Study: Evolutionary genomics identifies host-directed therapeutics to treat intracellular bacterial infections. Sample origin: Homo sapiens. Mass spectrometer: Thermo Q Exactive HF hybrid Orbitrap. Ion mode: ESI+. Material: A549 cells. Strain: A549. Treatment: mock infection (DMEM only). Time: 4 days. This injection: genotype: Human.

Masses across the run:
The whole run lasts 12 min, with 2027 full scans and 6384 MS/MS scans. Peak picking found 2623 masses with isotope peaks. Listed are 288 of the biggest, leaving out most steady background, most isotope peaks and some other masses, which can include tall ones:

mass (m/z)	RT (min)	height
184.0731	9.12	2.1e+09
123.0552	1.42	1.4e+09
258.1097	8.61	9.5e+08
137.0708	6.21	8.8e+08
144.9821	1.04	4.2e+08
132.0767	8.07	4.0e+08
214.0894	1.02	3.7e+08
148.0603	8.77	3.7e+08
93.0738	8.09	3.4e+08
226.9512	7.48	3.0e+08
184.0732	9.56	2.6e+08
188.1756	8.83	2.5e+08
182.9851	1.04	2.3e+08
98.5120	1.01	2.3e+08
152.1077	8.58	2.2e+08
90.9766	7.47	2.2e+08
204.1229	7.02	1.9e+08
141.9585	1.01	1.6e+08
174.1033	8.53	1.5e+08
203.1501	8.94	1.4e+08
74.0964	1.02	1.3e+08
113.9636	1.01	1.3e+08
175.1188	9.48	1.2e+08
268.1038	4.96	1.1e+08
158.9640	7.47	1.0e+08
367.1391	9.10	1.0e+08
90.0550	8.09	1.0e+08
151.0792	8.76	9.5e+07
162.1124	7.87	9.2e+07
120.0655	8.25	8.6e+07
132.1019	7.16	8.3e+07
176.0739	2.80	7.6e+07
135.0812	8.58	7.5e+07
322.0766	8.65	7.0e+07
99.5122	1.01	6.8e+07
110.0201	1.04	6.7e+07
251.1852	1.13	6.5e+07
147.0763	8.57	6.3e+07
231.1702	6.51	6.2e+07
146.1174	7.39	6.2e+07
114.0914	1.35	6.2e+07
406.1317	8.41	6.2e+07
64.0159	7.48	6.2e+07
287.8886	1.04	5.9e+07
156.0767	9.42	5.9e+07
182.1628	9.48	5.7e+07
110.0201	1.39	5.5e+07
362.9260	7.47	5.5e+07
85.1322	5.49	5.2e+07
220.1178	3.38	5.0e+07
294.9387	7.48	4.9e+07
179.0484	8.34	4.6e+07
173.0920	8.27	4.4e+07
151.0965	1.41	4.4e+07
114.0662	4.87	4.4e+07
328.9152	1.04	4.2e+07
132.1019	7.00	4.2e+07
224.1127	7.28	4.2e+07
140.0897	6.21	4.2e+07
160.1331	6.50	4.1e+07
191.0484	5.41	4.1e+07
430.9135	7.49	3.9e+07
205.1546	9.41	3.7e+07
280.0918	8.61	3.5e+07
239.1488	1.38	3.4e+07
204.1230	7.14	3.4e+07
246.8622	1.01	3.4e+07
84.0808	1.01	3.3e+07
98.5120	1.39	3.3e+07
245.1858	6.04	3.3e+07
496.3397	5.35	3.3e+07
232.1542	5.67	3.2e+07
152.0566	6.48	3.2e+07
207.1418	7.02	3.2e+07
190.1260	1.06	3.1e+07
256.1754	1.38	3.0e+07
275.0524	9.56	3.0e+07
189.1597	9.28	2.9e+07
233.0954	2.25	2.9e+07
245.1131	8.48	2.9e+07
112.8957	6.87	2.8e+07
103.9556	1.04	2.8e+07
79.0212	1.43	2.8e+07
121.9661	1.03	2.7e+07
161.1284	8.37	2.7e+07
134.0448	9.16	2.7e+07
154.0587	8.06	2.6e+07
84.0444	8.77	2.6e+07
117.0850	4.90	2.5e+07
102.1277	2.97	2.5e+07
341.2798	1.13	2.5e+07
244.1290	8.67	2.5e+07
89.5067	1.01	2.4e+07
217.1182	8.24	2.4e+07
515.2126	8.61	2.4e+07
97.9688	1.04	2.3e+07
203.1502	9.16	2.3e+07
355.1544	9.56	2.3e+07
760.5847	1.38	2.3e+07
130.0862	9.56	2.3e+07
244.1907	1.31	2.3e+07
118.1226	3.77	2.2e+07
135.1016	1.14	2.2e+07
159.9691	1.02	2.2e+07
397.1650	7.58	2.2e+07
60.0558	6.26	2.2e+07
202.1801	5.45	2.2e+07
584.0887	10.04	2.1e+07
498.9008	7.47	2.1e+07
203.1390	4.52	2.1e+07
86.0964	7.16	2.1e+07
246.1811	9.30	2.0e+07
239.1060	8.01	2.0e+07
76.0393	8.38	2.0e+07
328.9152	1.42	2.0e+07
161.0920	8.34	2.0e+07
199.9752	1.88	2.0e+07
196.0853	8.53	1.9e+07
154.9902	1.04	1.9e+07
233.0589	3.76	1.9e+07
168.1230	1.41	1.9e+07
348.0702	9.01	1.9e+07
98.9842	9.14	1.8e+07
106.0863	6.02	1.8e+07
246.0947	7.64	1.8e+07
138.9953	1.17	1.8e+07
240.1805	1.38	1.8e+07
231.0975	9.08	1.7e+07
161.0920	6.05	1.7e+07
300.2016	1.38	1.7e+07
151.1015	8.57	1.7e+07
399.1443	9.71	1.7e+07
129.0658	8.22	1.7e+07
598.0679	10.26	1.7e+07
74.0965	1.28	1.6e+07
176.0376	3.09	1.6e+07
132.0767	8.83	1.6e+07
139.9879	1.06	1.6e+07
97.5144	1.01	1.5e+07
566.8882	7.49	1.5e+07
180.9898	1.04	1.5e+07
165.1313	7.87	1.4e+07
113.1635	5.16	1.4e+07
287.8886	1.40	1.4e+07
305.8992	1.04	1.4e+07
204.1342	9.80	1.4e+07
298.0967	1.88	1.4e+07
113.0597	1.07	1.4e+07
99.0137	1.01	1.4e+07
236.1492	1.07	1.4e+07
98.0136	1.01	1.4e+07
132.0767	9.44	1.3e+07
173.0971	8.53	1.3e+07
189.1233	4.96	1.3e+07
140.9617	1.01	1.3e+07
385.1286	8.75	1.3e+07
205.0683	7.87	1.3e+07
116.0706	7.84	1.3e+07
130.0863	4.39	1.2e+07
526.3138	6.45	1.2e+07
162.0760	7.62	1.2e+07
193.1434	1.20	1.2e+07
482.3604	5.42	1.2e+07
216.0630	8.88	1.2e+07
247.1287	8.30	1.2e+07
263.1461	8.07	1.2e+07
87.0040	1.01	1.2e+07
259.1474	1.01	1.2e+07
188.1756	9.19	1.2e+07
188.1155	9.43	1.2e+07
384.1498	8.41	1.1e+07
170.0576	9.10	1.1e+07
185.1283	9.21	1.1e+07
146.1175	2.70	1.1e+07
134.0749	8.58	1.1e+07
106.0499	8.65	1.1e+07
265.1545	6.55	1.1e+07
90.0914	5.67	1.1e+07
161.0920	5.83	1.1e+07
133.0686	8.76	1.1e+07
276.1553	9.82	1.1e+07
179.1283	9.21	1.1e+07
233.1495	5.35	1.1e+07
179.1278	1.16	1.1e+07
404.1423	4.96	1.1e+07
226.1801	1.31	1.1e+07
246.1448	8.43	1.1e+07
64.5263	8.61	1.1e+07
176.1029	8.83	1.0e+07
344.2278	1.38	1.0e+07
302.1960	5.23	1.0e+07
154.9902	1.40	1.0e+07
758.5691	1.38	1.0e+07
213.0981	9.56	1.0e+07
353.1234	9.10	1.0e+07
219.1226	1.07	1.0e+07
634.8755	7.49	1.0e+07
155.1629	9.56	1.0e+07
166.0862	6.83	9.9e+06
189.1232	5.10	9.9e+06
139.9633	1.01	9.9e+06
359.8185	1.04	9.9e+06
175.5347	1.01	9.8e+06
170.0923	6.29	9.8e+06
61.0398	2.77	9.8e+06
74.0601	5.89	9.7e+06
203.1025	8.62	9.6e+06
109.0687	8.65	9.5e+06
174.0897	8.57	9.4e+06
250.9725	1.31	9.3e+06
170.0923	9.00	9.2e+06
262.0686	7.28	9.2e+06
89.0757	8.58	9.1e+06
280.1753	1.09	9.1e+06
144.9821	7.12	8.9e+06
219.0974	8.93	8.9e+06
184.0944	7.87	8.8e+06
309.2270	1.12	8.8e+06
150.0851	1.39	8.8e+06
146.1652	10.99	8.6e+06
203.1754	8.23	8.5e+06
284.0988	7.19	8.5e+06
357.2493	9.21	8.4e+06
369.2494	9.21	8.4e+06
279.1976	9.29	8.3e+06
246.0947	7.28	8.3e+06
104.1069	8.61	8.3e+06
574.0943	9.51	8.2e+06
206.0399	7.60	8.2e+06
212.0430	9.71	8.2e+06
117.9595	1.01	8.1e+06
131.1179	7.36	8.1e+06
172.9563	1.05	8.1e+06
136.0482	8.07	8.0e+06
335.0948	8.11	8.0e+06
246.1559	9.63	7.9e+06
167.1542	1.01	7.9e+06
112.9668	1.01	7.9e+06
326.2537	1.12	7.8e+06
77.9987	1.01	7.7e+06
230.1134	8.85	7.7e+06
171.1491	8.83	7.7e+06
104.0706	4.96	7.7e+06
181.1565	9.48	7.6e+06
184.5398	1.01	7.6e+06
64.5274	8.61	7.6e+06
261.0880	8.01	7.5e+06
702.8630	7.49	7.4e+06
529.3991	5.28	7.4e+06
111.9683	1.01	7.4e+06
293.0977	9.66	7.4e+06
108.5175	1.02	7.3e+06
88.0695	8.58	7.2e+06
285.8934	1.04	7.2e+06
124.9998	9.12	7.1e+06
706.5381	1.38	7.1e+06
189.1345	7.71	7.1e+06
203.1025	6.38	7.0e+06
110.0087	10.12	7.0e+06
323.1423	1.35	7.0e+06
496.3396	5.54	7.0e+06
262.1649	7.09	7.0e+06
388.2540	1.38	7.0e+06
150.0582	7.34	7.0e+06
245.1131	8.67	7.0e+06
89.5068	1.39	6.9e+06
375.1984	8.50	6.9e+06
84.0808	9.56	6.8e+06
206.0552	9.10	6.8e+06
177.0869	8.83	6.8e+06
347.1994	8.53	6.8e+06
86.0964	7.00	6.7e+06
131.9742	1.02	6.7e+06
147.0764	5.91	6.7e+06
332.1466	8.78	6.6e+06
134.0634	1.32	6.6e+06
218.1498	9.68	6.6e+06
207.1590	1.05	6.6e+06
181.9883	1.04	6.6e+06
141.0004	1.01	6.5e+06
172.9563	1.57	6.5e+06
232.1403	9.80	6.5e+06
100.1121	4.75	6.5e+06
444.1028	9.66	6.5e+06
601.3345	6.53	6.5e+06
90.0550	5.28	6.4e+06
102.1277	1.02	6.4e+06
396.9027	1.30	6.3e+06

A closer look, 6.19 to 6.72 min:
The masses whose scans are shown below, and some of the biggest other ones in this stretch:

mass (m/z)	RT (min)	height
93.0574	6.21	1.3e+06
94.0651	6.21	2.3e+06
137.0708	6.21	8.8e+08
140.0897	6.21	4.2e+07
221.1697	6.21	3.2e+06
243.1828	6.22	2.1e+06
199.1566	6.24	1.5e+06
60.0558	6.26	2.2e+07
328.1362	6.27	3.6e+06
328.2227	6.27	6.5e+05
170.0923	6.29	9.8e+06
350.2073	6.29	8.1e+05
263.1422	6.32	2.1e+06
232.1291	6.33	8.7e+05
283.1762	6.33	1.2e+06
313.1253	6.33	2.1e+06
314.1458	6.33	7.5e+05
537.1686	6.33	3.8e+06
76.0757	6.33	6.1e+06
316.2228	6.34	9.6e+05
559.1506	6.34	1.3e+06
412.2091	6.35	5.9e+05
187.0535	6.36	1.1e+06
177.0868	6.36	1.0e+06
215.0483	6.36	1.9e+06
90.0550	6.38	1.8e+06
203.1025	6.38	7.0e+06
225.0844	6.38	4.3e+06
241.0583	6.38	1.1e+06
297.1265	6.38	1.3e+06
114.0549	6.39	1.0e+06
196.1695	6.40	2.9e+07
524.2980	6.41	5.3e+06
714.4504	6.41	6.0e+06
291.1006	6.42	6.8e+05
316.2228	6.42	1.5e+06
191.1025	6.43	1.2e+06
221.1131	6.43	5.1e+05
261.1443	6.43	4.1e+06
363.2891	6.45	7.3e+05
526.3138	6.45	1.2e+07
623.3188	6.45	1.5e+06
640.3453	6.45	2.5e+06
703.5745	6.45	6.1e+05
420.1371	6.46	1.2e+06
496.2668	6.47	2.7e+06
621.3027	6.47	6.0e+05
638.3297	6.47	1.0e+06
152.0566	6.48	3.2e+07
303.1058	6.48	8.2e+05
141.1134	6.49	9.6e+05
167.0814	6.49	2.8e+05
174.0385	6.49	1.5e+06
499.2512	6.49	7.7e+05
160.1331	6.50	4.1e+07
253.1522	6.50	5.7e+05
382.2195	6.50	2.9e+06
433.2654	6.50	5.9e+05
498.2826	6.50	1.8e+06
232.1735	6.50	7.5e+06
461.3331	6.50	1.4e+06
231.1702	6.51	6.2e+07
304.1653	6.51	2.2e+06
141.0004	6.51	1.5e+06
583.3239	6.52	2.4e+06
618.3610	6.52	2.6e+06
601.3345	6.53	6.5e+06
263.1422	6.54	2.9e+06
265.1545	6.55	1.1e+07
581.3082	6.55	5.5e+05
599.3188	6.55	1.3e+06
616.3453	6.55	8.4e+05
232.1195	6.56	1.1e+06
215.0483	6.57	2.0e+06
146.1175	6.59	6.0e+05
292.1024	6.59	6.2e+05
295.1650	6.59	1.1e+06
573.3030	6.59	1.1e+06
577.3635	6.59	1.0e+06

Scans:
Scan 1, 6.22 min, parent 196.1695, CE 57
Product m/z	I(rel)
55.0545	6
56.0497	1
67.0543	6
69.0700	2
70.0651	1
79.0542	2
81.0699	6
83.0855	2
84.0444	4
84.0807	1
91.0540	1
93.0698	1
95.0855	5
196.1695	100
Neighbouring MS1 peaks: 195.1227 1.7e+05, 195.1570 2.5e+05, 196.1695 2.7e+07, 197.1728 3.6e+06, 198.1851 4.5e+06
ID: C12H22NO+; most likely C12H21NO as [M+H]+. No structure assigned. Confidence 0.75.
Candidates for C12H21NO [M+H]+, with the chance of each: 5-[(E)-oct-1-enyl]pyrrolidin-2-one, CCCCCCC=CC1CCC(=O)N1 (16%) | none of these (84%)
Peak formulas, by exact mass: 196.1695 precursor | 95.0855 C7H11+ | 93.0698 C7H9+ | 91.0540 C7H7+ | 84.0807 C5H10N+ | 84.0444 C4H6NO+ | 83.0855 C6H11+ | 81.0699 C6H9+ | 79.0542 C6H7+ | 70.0651 C4H8N+ | 69.0700 C5H9+ | 67.0543 C5H7+ | 56.0497 C3H6N+ | 55.0545 C4H7+

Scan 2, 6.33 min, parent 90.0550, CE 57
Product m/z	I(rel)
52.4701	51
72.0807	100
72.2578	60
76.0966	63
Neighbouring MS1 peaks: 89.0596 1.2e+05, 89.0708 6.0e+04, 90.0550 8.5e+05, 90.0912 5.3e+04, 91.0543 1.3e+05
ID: Ion formula C3H8NO2+; adduct and structure open. A better scan would help confirm this. Some main peaks are unassigned, so the spectrum may be mixed.

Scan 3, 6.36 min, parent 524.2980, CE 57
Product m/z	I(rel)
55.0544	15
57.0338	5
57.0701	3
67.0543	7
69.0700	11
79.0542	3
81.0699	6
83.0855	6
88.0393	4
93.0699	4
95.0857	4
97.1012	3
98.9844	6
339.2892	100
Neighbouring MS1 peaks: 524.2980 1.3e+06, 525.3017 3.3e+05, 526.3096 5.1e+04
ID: Ion formula C24H47NO9P+; adduct and structure open. Confidence 1.00. Class: Glycerophospholipids.
Peak formulas, by exact mass: 339.2892 C21H39O3+ | 98.9844 H4O4P+ | 95.0857 C7H11+ | 93.0699 C7H9+ | 83.0855 C6H11+ | 81.0699 C6H9+ | 69.0700 C5H9+ | 67.0543 C5H7+ | 57.0338 C3H5O+ | 55.0544 C4H7+

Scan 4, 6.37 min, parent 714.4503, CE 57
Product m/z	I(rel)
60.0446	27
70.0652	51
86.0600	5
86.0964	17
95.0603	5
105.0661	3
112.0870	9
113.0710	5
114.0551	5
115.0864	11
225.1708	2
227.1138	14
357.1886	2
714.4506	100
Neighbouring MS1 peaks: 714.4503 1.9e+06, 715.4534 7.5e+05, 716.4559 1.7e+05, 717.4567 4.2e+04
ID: Ion formula probably C32H60N9O9+. Confidence 0.54.
Peak formulas, by exact mass: 714.4506 precursor | 357.1886 C14H25N6O5+ | 227.1138 C9H15N4O3+ | 225.1708 C11H21N4O+ | 115.0864 C5H11N2O+ | 114.0551 C5H8NO2+ | 113.0710 C5H9N2O+ | 112.0870 C5H10N3+ | 105.0661 C3H9N2O2+ | 95.0603 C5H7N2+ | 86.0964 C5H12N+ | 86.0600 C4H8NO+ | 70.0652 C4H8N+ | 60.0446 C2H6NO+

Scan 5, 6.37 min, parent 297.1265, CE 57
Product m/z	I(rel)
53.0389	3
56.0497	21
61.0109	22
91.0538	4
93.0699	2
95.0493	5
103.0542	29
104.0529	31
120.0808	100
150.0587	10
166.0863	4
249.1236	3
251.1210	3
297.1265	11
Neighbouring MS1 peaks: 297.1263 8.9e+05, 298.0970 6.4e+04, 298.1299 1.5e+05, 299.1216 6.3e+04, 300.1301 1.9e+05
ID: [M+H]+ of C14H20N2O3S; probably H-Phe-Met-OH, CSCCC(NC(=O)C(N)Cc1ccccc1)C(=O)O or a near isomer. Confidence 0.82. Class: Carboxylic acids and derivatives.
Peak formulas, by exact mass: 297.1265 precursor | 150.0587 C5H12NO2S+ | 120.0808 C8H10N+ | 104.0529 C4H10NS+ | 103.0542 C8H7+ | 95.0493 C6H7O+ | 61.0109 C2H5S+ | 56.0497 C3H6N+

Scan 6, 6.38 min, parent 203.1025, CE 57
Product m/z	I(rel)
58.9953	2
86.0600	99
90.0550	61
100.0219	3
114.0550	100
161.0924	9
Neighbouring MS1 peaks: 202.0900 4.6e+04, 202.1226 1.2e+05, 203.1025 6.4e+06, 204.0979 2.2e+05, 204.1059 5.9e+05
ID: C8H15N2O4+; most likely C8H14N2O4 as [M+H]+. No structure assigned. Confidence 0.99. Class: Carboxylic acids and derivatives.
Candidates for C8H14N2O4 [M+H]+, with the chance of each: 2-[[(2S)-2-acetamidopropanoyl]amino]propanoic acid, CC(=O)NC(C)C(=O)NC(C)C(=O)O (51%) | none of these (49%)
Peak formulas, by exact mass: 161.0924 C6H13N2O3+ (loss of C2H2O) | 114.0550 C5H8NO2+ (loss of C3H7NO2) | 90.0550 C3H8NO2+ | 86.0600 C4H8NO+

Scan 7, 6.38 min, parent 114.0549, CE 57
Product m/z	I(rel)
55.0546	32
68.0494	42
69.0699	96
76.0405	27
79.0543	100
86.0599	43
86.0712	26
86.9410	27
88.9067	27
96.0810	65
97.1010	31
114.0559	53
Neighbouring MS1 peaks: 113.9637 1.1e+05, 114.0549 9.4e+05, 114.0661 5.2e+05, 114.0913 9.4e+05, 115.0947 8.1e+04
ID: Elutes with scan 6, which has this ion among its fragments, so it may be a piece formed before the scan. From this scan alone: C5H8NO2+; most likely C5H7NO2 as [M+H]+. No structure assigned. The spectrum may be mixed.

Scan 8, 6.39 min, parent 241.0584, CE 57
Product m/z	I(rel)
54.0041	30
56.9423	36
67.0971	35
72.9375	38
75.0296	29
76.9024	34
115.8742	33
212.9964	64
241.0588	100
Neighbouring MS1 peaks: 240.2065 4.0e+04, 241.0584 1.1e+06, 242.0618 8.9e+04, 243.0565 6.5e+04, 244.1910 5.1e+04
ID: Comes out with scan 6, and together they fit one molecule, C8H14N2O4, as [M+H]+ there and [M+K]+ here. The ion is then C8H14KN2O4+.

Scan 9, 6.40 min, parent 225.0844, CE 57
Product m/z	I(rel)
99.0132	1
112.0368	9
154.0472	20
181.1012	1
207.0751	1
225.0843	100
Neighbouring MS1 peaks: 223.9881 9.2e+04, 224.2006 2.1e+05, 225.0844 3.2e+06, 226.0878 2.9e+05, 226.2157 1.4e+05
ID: Appears at about the same time as scan 6, and the two masses fit one molecule, C8H14N2O4, as [M+H]+ there and [M+Na]+ here. The ion is then C8H14N2NaO4+.
Candidates for C8H14N2O4 [M+Na]+, with the chance of each: Hydroxyprolyl-Alanine, CC(NC(=O)C1CC(O)CN1)C(=O)O (13%) | 2-[[(2S)-2-acetamidopropanoyl]amino]propanoic acid, CC(=O)NC(C)C(=O)NC(C)C(=O)O (12%) | none of these (75%)
Peak formulas, by exact mass: 225.0843 precursor | 154.0472 C5H9NNaO3+ (loss of C3H5NO) | 112.0368 C3H7NNaO2+

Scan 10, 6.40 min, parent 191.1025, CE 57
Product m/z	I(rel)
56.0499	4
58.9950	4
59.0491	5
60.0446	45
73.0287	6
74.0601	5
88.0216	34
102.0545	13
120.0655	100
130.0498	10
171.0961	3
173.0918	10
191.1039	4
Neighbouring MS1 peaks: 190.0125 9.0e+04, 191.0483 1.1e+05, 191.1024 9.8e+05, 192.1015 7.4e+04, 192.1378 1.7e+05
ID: C7H15N2O4+; most likely C7H14N2O4 as [M+H]+. No structure assigned. Confidence 0.97.
Candidates for C7H14N2O4 [M+H]+, with the chance of each: COC(=O)C(CO)NC(=O)C(C)N (in silico) (11%) | none of these (89%)
Peak formulas, by exact mass: 191.1039 precursor | 173.0918 C7H13N2O3+ (loss of H2O) | 130.0498 C5H8NO3+ (loss of C2H7NO) | 120.0655 C4H10NO3+ (loss of C3H5NO) | 102.0545 C4H8NO2+ (loss of C3H7NO2) | 74.0601 C3H8NO+ | 73.0287 C3H5O2+ | 60.0446 C2H6NO+ | 59.0491 C3H7O+

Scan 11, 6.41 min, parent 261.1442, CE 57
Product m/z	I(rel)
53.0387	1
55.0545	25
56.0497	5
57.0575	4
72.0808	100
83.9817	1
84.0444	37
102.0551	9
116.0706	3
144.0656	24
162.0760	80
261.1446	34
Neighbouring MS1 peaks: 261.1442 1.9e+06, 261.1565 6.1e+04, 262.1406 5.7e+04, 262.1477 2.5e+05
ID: Ion formula C11H21N2O5+; adduct and structure open. Confidence 1.00. Class: Carboxylic acids and derivatives.
Peak formulas, by exact mass: 261.1446 precursor | 162.0760 C6H12NO4+ (loss of C5H9NO) | 144.0656 C6H10NO3+ | 102.0551 C4H8NO2+ | 84.0444 C4H6NO+ | 72.0808 C4H10N+ | 56.0497 C3H6N+ | 55.0545 C4H7+

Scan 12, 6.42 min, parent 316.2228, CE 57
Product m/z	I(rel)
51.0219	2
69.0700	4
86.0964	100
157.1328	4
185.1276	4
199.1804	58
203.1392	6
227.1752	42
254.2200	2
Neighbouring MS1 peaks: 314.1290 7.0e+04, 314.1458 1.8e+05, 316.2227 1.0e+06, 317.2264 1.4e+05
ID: C15H30N3O4+; most likely C15H29N3O4 as [M+H]+. No structure assigned. Confidence 0.99. Class: Polypeptides.
Candidates for C15H29N3O4 [M+H]+, with the chance of each: Ile-Ile-Ala, CCC(C)C(N)C(=O)NC(C(=O)NC(C)C(=O)O)C(C)CC (9%) | Leu-Leu-Ala, CC(C)CC(N)C(=O)NC(CC(C)C)C(=O)NC(C)C(=O)O (6%) | Ile-Leu-Ala, CCC(C)C(N)C(=O)NC(CC(C)C)C(=O)NC(C)C(=O)O (6%) | Leu-Ile-Ala, CCC(C)C(NC(=O)C(N)CC(C)C)C(=O)NC(C)C(=O)O (5%) | none of these (74%)
Peak formulas, by exact mass: 227.1752 C12H23N2O2+ (loss of C3H7NO2) | 203.1392 C9H19N2O3+ | 199.1804 C11H23N2O+ | 185.1276 C9H17N2O2+ | 86.0964 C5H12N+ | 69.0700 C5H9+

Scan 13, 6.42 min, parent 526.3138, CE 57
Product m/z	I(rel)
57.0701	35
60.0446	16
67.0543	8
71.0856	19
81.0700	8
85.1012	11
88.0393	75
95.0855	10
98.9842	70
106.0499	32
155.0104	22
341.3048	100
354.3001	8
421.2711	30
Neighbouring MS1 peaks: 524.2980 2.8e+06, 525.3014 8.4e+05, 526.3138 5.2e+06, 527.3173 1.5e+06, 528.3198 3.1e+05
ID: Tentatively the lipid LPS 18:0 (C24H48NO9P, [M+H]+). Confidence 0.70.
Peak formulas, by exact mass: 421.2711 C21H42O6P+ | 354.3001 C21H40NO3+ | 341.3048 C21H41O3+ | 155.0104 C3H8O5P+ | 106.0499 C3H8NO3+ | 98.9842 H4O4P+ | 95.0855 C7H11+ | 88.0393 C3H6NO2+ | 85.1012 C6H13+ | 81.0700 C6H9+ | 71.0856 C5H11+ | 67.0543 C5H7+ | 60.0446 C2H6NO+ | 57.0701 C4H9+

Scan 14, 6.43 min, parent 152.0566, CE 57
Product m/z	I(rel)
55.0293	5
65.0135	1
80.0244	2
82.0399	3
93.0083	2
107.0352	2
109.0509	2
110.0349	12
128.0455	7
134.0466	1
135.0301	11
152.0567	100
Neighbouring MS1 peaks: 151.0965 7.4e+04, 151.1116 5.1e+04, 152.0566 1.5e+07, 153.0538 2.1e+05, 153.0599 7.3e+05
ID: Putatively guanine (C5H5N5O, [M+H]+): Nc1nc2nc[nH]c2c(=O)[nH]1.
Peak formulas, by exact mass: 152.0567 precursor | 135.0301 C5H3N4O+ (loss of NH3) | 110.0349 C4H4N3O+ (loss of CH2N2) | 107.0352 C4H3N4+ (loss of CH3NO) | 93.0083 C4HN2O+ (loss of CH5N3) | 82.0399 C3H4N3+ (loss of C2H2N2O) | 80.0244 C3H2N3+ (loss of C2H4N2O) | 65.0135 C3HN2+ (loss of C2H5N3O) | 55.0293 C2H3N2+ (loss of C3H3N3O)

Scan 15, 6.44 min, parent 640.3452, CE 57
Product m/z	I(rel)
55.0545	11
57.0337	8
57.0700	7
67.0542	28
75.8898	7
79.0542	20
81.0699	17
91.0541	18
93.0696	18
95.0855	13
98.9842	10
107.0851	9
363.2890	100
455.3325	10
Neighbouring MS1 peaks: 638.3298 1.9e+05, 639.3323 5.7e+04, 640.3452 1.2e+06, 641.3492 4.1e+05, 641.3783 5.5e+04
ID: Tentatively the lipid LPI 20:3 (C29H51O12P, [M+NH4]+). Confidence 0.62.
Peak formulas, by exact mass: 363.2890 C23H39O3+ | 107.0851 C8H11+ | 98.9842 H4O4P+ | 95.0855 C7H11+ | 93.0696 C7H9+ | 91.0541 C7H7+ | 81.0699 C6H9+ | 79.0542 C6H7+ | 67.0542 C5H7+ | 57.0700 C4H9+ | 57.0337 C3H5O+ | 55.0545 C4H7+

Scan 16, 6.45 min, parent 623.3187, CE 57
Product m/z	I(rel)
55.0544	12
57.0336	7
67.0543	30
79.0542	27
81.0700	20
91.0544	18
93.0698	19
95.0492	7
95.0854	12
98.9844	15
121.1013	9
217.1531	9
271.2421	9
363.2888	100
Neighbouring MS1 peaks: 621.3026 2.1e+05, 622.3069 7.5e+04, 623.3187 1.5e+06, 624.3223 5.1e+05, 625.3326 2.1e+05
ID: Comes out with scan 15, and the two masses fit one molecule, C29H51O12P, as [M+NH4]+ there and [M+H]+ here. Tentatively the lipid LPI 20:3 (C29H51O12P, [M+H]+). Confidence 0.57.
Peak formulas, by exact mass: 363.2888 C23H39O3+ | 271.2421 C20H31+ | 121.1013 C9H13+ | 98.9844 H4O4P+ | 95.0854 C7H11+ | 95.0492 C6H7O+ | 93.0698 C7H9+ | 91.0544 C7H7+ | 81.0700 C6H9+ | 79.0542 C6H7+ | 67.0543 C5H7+ | 57.0336 C3H5O+ | 55.0544 C4H7+

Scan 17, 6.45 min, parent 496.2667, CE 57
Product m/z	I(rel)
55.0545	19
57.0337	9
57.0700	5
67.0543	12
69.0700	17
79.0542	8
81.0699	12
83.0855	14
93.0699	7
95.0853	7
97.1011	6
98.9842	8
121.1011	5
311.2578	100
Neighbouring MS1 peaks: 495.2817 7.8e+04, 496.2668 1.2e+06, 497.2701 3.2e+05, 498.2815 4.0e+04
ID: Ion formula C22H43NO9P+; adduct and structure open. Confidence 1.00. Class: Glycerophospholipids.
Peak formulas, by exact mass: 311.2578 C19H35O3+ | 121.1011 C9H13+ | 98.9842 H4O4P+ | 97.1011 C7H13+ | 95.0853 C7H11+ | 93.0699 C7H9+ | 83.0855 C6H11+ | 81.0699 C6H9+ | 79.0542 C6H7+ | 69.0700 C5H9+ | 67.0543 C5H7+ | 57.0700 C4H9+ | 57.0337 C3H5O+ | 55.0545 C4H7+

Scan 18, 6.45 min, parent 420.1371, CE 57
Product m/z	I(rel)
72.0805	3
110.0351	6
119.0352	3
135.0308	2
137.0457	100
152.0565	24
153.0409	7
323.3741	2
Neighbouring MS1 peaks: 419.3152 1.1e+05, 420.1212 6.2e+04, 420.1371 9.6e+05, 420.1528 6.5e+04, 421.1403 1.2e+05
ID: Small ions: 137.0457 C5H5N4O+, 110.0351 C4H4N3O+. Candidate ion formulas, none certain: C14H22N5O10+, score 0.11.

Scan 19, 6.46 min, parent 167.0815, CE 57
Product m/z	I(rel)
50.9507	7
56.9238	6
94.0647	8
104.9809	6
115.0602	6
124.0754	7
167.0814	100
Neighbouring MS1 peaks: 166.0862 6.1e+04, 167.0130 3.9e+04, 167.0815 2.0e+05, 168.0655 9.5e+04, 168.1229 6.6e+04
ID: Ion formula probably C8H11N2O2+.

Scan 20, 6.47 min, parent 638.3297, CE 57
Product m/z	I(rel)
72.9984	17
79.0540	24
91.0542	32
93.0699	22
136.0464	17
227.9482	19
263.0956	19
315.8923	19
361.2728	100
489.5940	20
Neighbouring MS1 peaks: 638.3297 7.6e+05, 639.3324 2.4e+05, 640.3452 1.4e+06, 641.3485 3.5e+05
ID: Tentatively the lipid LPI 20:4 (C29H49O12P, [M+NH4]+). Confidence 0.50.
Peak formulas, by exact mass: 361.2728 C23H37O3+ | 93.0699 C7H9+ | 91.0542 C7H7+ | 79.0540 C6H7+

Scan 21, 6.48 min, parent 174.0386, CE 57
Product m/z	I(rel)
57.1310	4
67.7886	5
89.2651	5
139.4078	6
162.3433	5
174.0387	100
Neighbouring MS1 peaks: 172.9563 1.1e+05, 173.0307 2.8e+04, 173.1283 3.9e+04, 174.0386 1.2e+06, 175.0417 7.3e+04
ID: Appears at about the same time as scan 14, and together they fit one molecule, C5H5N5O, as [M+H]+ there and [M+Na]+ here. That would make the ion C5H5N5NaO+.

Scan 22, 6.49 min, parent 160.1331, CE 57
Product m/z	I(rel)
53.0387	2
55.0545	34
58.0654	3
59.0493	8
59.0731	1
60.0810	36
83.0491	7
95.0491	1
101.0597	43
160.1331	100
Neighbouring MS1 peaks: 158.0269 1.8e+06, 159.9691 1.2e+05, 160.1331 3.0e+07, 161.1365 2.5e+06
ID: Ion formula C8H18NO2+; adduct and structure open. Confidence 1.00.
Peak formulas, by exact mass: 160.1331 precursor | 101.0597 C5H9O2+ (loss of C3H9N) | 83.0491 C5H7O+ | 60.0810 C3H10N+ | 59.0493 C3H7O+ | 58.0654 C3H8N+ | 55.0545 C4H7+ | 53.0387 C4H5+

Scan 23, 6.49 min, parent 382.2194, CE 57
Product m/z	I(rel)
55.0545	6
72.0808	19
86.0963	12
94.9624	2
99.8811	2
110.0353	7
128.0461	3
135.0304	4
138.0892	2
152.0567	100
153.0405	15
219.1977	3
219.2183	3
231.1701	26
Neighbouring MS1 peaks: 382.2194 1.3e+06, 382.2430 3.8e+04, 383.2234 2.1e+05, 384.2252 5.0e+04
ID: Small ions: 110.0353 C4H4N3O+, 86.0963 C5H12N+, 72.0808 C4H10N+, 55.0545 C4H7+.

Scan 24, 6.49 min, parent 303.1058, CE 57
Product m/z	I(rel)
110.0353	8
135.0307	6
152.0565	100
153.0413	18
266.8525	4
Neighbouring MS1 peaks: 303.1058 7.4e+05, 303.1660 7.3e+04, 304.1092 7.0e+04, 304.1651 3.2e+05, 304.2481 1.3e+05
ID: Elutes with scan 14, and the two masses fit one molecule, C5H5N5O, as [M+H]+ there and [2M+H]+ here. So this ion is probably C10H11N10O2+.
Peak formulas, by exact mass: 153.0413 C5H5N4O2+ | 152.0565 C5H6N5O+ | 135.0307 C5H3N4O+ | 110.0353 C4H4N3O+

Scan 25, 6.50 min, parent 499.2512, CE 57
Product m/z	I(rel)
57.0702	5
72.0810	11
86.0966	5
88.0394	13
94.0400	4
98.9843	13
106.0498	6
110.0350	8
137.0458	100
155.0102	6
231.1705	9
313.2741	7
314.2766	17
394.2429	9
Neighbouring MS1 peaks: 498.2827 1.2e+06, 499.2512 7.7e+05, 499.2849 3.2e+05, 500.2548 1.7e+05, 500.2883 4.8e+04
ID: Small ions: 137.0458 C5H5N4O+, 110.0350 C4H4N3O+, 106.0498 C3H8NO3+, 88.0394 C3H6NO2+, 86.0966 C5H12N+, 72.0810 C4H10N+.

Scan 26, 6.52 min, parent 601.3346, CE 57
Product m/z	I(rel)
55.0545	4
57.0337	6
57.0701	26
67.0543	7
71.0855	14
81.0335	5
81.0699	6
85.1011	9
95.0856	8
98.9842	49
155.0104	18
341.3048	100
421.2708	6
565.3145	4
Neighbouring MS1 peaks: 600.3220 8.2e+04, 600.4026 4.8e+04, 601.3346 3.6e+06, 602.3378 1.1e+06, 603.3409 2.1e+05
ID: Likely the lipid LPI 18:0 (C27H53O12P, [M+H]+). Confidence 0.77.
Peak formulas, by exact mass: 565.3145 C27H50O10P+ (loss of 2 H2O) | 421.2708 C21H42O6P+ | 341.3048 C21H41O3+ | 155.0104 C3H8O5P+ | 98.9842 H4O4P+ | 95.0856 C7H11+ | 85.1011 C6H13+ | 81.0699 C6H9+ | 81.0335 C5H5O+ | 71.0855 C5H11+ | 67.0543 C5H7+ | 57.0701 C4H9+ | 57.0337 C3H5O+ | 55.0545 C4H7+

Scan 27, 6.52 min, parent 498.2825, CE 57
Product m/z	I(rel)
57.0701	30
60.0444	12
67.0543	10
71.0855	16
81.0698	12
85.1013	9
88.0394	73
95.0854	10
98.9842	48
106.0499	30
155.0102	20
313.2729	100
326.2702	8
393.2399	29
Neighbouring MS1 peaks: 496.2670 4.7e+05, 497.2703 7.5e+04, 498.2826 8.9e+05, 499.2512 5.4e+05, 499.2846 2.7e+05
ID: Tentatively the lipid LPS 16:0 (C22H44NO9P, [M+H]+). Confidence 0.61.
Peak formulas, by exact mass: 393.2399 C19H38O6P+ | 313.2729 C19H37O3+ | 155.0102 C3H8O5P+ | 106.0499 C3H8NO3+ | 98.9842 H4O4P+ | 95.0854 C7H11+ | 88.0394 C3H6NO2+ | 85.1013 C6H13+ | 81.0698 C6H9+ | 71.0855 C5H11+ | 67.0543 C5H7+ | 60.0444 C2H6NO+ | 57.0701 C4H9+

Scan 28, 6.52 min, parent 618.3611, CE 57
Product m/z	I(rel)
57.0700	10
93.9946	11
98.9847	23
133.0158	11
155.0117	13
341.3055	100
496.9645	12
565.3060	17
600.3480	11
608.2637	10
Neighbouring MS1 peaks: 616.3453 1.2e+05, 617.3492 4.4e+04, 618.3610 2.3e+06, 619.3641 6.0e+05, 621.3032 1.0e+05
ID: Comes out with scan 26, and together they fit one molecule, C27H53O12P, as [M+H]+ there and [M+NH4]+ here. Likely the lipid LPI 18:0 (C27H53O12P, [M+NH4]+). Confidence 0.73.
Peak formulas, by exact mass: 341.3055 C21H41O3+ | 98.9847 H4O4P+ | 57.0700 C4H9+

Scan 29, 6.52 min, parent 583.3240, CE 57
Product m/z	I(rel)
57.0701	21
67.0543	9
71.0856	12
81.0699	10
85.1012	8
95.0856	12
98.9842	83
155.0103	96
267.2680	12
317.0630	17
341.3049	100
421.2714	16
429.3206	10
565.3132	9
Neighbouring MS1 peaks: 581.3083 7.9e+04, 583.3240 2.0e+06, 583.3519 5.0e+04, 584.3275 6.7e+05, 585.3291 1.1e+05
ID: Appears at about the same time as scan 26, and together they fit one molecule, C27H53O12P, as [M+H]+ there and [M+H-H2O]+ here. Likely the lipid LPI 18:0 (C27H53O12P, [M+H-H2O]+). Confidence 0.85.
Peak formulas, by exact mass: 565.3132 C27H50O10P+ (loss of H2O) | 429.3206 C24H45O6+ | 421.2714 C21H42O6P+ | 341.3049 C21H41O3+ | 317.0630 C9H18O10P+ | 267.2680 C18H35O+ | 155.0103 C3H8O5P+ | 98.9842 H4O4P+ | 95.0856 C7H11+ | 85.1012 C6H13+ | 81.0699 C6H9+ | 71.0856 C5H11+ | 67.0543 C5H7+ | 57.0701 C4H9+

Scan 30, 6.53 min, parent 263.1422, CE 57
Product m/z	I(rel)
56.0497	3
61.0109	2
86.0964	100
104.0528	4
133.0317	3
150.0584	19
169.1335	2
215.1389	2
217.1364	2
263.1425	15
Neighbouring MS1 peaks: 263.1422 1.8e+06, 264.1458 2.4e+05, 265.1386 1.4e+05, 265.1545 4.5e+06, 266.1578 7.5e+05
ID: C11H23N2O3S+; most likely C11H22N2O3S as [M+H]+. No structure assigned. Confidence 0.92.
Candidates for C11H22N2O3S [M+H]+, with the chance of each: Leu-met, CSCCC(NC(=O)C(N)CC(C)C)C(=O)O (17%) | H-Ile-Met-OH, CCC(C)C(N)C(=O)NC(CCSC)C(=O)O (7%) | none of these (76%)
Peak formulas, by exact mass: 263.1425 precursor | 150.0584 C5H12NO2S+ | 86.0964 C5H12N+

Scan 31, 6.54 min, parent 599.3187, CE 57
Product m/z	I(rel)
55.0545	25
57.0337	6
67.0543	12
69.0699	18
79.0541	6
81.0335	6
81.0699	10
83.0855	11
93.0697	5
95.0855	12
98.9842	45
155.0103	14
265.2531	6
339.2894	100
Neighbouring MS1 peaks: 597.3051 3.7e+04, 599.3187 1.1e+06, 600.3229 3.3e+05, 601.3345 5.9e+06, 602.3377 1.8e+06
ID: [M+H]+ of LPI 18:1, C27H51O12P. Confidence 0.94.
Peak formulas, by exact mass: 339.2894 C21H39O3+ | 265.2531 C18H33O+ | 155.0103 C3H8O5P+ | 98.9842 H4O4P+ | 95.0855 C7H11+ | 93.0697 C7H9+ | 83.0855 C6H11+ | 81.0699 C6H9+ | 81.0335 C5H5O+ | 79.0541 C6H7+ | 69.0699 C5H9+ | 67.0543 C5H7+ | 57.0337 C3H5O+ | 55.0545 C4H7+

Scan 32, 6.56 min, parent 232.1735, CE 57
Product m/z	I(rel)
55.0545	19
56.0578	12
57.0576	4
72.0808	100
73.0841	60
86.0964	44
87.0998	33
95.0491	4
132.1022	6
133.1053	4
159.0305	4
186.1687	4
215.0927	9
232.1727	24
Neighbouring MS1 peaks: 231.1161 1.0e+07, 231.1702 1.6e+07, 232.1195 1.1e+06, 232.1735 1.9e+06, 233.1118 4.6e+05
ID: C11H23N2O3+; most likely C11H22N2O3 as [M+H]+. No structure assigned. Confidence 0.93. Class: Carboxylic acids and derivatives. The selected precursor is its M+1 isotope peak.

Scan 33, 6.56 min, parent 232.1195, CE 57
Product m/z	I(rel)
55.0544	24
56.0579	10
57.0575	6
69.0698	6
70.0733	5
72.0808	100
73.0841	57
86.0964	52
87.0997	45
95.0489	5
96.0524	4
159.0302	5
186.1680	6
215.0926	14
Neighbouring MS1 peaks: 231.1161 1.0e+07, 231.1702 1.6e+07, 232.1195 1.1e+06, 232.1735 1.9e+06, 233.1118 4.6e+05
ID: Ion formula C10H19N2O2S+; adduct and structure open. The selected precursor is its M+1 isotope peak. Confidence 0.94. The spectrum may be mixed.

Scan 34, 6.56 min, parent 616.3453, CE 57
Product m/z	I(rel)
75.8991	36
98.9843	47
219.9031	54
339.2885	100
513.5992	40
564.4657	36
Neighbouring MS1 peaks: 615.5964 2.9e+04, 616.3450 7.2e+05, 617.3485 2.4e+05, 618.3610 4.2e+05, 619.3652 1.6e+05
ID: Elutes with scan 31, and together they fit one molecule, C27H51O12P, as [M+H]+ there and [M+NH4]+ here. So this ion is probably C27H55NO12P+.

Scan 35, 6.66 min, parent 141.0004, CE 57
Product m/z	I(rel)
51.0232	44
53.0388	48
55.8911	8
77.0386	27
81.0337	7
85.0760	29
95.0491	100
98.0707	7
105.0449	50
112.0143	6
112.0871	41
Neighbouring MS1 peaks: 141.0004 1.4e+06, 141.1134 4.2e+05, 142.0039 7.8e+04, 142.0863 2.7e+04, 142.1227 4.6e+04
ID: Ion formula C6H5O2S+; adduct and structure open. Some main peaks are unassigned, so the spectrum may be mixed.

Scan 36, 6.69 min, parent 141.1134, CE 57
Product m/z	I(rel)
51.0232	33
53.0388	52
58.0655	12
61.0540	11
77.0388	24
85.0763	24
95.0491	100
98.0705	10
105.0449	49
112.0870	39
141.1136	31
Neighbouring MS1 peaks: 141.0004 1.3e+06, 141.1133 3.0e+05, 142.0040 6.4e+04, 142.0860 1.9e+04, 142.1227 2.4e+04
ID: Ion formula C6H13N4+; adduct and structure open. The spectrum may be mixed.

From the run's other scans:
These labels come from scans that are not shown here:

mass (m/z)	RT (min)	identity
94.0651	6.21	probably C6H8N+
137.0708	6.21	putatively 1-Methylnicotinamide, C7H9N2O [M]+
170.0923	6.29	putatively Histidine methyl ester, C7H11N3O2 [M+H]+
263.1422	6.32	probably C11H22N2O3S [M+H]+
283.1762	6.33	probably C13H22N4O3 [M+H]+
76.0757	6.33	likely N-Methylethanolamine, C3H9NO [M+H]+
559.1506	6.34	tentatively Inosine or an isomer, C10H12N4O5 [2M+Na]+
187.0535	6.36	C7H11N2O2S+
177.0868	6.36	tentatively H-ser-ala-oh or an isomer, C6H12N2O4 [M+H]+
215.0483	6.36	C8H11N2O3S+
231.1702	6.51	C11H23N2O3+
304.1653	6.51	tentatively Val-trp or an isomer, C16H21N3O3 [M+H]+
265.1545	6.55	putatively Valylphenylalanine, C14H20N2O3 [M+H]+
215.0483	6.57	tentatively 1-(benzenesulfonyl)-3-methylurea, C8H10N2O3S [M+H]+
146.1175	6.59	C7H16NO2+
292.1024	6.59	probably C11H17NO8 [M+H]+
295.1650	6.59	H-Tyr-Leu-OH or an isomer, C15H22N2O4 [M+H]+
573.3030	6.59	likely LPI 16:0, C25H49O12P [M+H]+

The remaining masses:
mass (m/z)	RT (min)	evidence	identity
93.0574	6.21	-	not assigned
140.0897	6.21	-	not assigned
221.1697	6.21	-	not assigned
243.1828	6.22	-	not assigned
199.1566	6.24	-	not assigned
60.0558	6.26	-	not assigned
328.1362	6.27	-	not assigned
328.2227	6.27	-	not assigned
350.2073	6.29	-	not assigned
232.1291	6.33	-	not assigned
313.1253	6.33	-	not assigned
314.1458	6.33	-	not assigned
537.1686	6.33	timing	probably [2M+H]+ of the molecule that gives 559.1506 (tentatively Inosine or an isomer)
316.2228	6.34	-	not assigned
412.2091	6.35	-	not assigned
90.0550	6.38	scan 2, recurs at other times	probably C3H8NO2+ (the spectrum may be mixed) (perhaps background, or a peak's tail)
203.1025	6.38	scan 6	probably C8H14N2O4 [M+H]+
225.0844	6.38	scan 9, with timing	probably [M+Na]+ of the molecule that gives 203.1025 (C8H14N2O4)
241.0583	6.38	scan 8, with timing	probably [M+K]+ of the molecule that gives 203.1025 (C8H14N2O4)
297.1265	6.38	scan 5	likely H-Phe-Met-OH or an isomer, C14H20N2O3S [M+H]+
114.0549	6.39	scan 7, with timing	C5H8NO2+, probably an in-source fragment of the molecule that gives 203.1025 (C8H14N2O4)
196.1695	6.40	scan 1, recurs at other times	probably C12H21NO [M+H]+ (perhaps background, or a peak's tail)
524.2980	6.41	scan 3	C24H47NO9P+
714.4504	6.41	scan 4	tentatively C32H60N9O9+
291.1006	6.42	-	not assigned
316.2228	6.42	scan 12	probably C15H29N3O4 [M+H]+
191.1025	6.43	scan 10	probably C7H14N2O4 [M+H]+
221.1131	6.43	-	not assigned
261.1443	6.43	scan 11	C11H21N2O5+
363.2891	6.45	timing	probably an in-source fragment of the molecule that gives 640.3453 (tentatively LPI 20:3)
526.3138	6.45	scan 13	tentatively LPS 18:0, C24H48NO9P [M+H]+
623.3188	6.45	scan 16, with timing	probably [M+H]+ of the molecule that gives 640.3453 (tentatively LPI 20:3)
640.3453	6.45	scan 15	tentatively LPI 20:3, C29H51O12P [M+NH4]+
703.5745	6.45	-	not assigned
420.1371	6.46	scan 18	not assigned
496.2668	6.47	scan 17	C22H43NO9P+
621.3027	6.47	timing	probably [M+H]+ of the molecule that gives 638.3297 (tentatively LPI 20:4)
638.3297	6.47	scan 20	tentatively LPI 20:4, C29H49O12P [M+NH4]+
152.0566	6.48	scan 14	putatively guanine, C5H5N5O [M+H]+
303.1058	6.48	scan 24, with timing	probably [2M+H]+ of the molecule that gives 152.0566 (putatively guanine)
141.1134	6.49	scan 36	probably C6H13N4+ (the spectrum may be mixed)
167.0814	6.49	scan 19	tentatively C8H11N2O2+
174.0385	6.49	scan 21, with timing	probably [M+Na]+ of the molecule that gives 152.0566 (putatively guanine)
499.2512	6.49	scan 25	not assigned
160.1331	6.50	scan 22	C8H18NO2+
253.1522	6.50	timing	probably [M+Na]+ of the molecule that gives 231.1702 (C11H22N2O3)
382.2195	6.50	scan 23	not assigned
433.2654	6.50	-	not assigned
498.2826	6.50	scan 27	tentatively LPS 16:0, C22H44NO9P [M+H]+
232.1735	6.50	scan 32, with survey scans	probably an isotope peak of 231.1702
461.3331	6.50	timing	probably [2M+H]+ of the molecule that gives 231.1702 (C11H22N2O3)
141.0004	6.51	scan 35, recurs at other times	probably C6H5O2S+ (the spectrum may be mixed) (perhaps background, or a peak's tail)
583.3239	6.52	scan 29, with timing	probably [M+H-H2O]+ of the molecule that gives 601.3345 (likely LPI 18:0)
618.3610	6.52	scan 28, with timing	probably [M+NH4]+ of the molecule that gives 601.3345 (likely LPI 18:0)
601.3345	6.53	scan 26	likely LPI 18:0, C27H53O12P [M+H]+
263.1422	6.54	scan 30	probably C11H22N2O3S [M+H]+
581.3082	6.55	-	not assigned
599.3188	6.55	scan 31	LPI 18:1, C27H51O12P [M+H]+
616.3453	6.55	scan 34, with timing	probably [M+NH4]+ of the molecule that gives 599.3188 (LPI 18:1)
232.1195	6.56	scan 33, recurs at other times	perhaps an isotope peak of C10H19N2O2S+ (perhaps background, or a peak's tail)
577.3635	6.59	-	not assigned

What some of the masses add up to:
- At 6.34 min, 2 masses probably come from one molecule, tentatively Inosine or an isomer (C10H12N4O5): 559.1506 [2M+Na]+ and 537.1686 [2M+H]+.
- At 6.38 min, 4 masses probably come from one molecule, C8H14N2O4: 203.1025 [M+H]+, 225.0844 [M+Na]+, 241.0583 [M+K]+ and 114.0549 fragment.
- At 6.45 min, 3 masses probably come from one molecule, tentatively LPI 20:3 (C29H51O12P): 640.3453 [M+NH4]+, 623.3188 [M+H]+ and 363.2891 fragment.
- At 6.47 min, 2 masses probably come from one molecule, tentatively LPI 20:4 (C29H49O12P): 638.3297 [M+NH4]+ and 621.3027 [M+H]+.
- At 6.48 min, 3 masses probably come from one molecule, putatively guanine (C5H5N5O): 152.0566 [M+H]+, 174.0385 [M+Na]+ and 303.1058 [2M+H]+.
- At 6.51 min, 3 masses probably come from one molecule, C11H22N2O3: 231.1702 [M+H]+, 253.1522 [M+Na]+ and 461.3331 [2M+H]+.
- At 6.53 min, 3 masses probably come from one molecule, likely LPI 18:0 (C27H53O12P): 601.3345 [M+H]+, 618.3610 [M+NH4]+ and 583.3239 [M+H-H2O]+.
- At 6.55 min, 2 masses probably come from one molecule, LPI 18:1 (C27H51O12P): 599.3188 [M+H]+ and 616.3453 [M+NH4]+.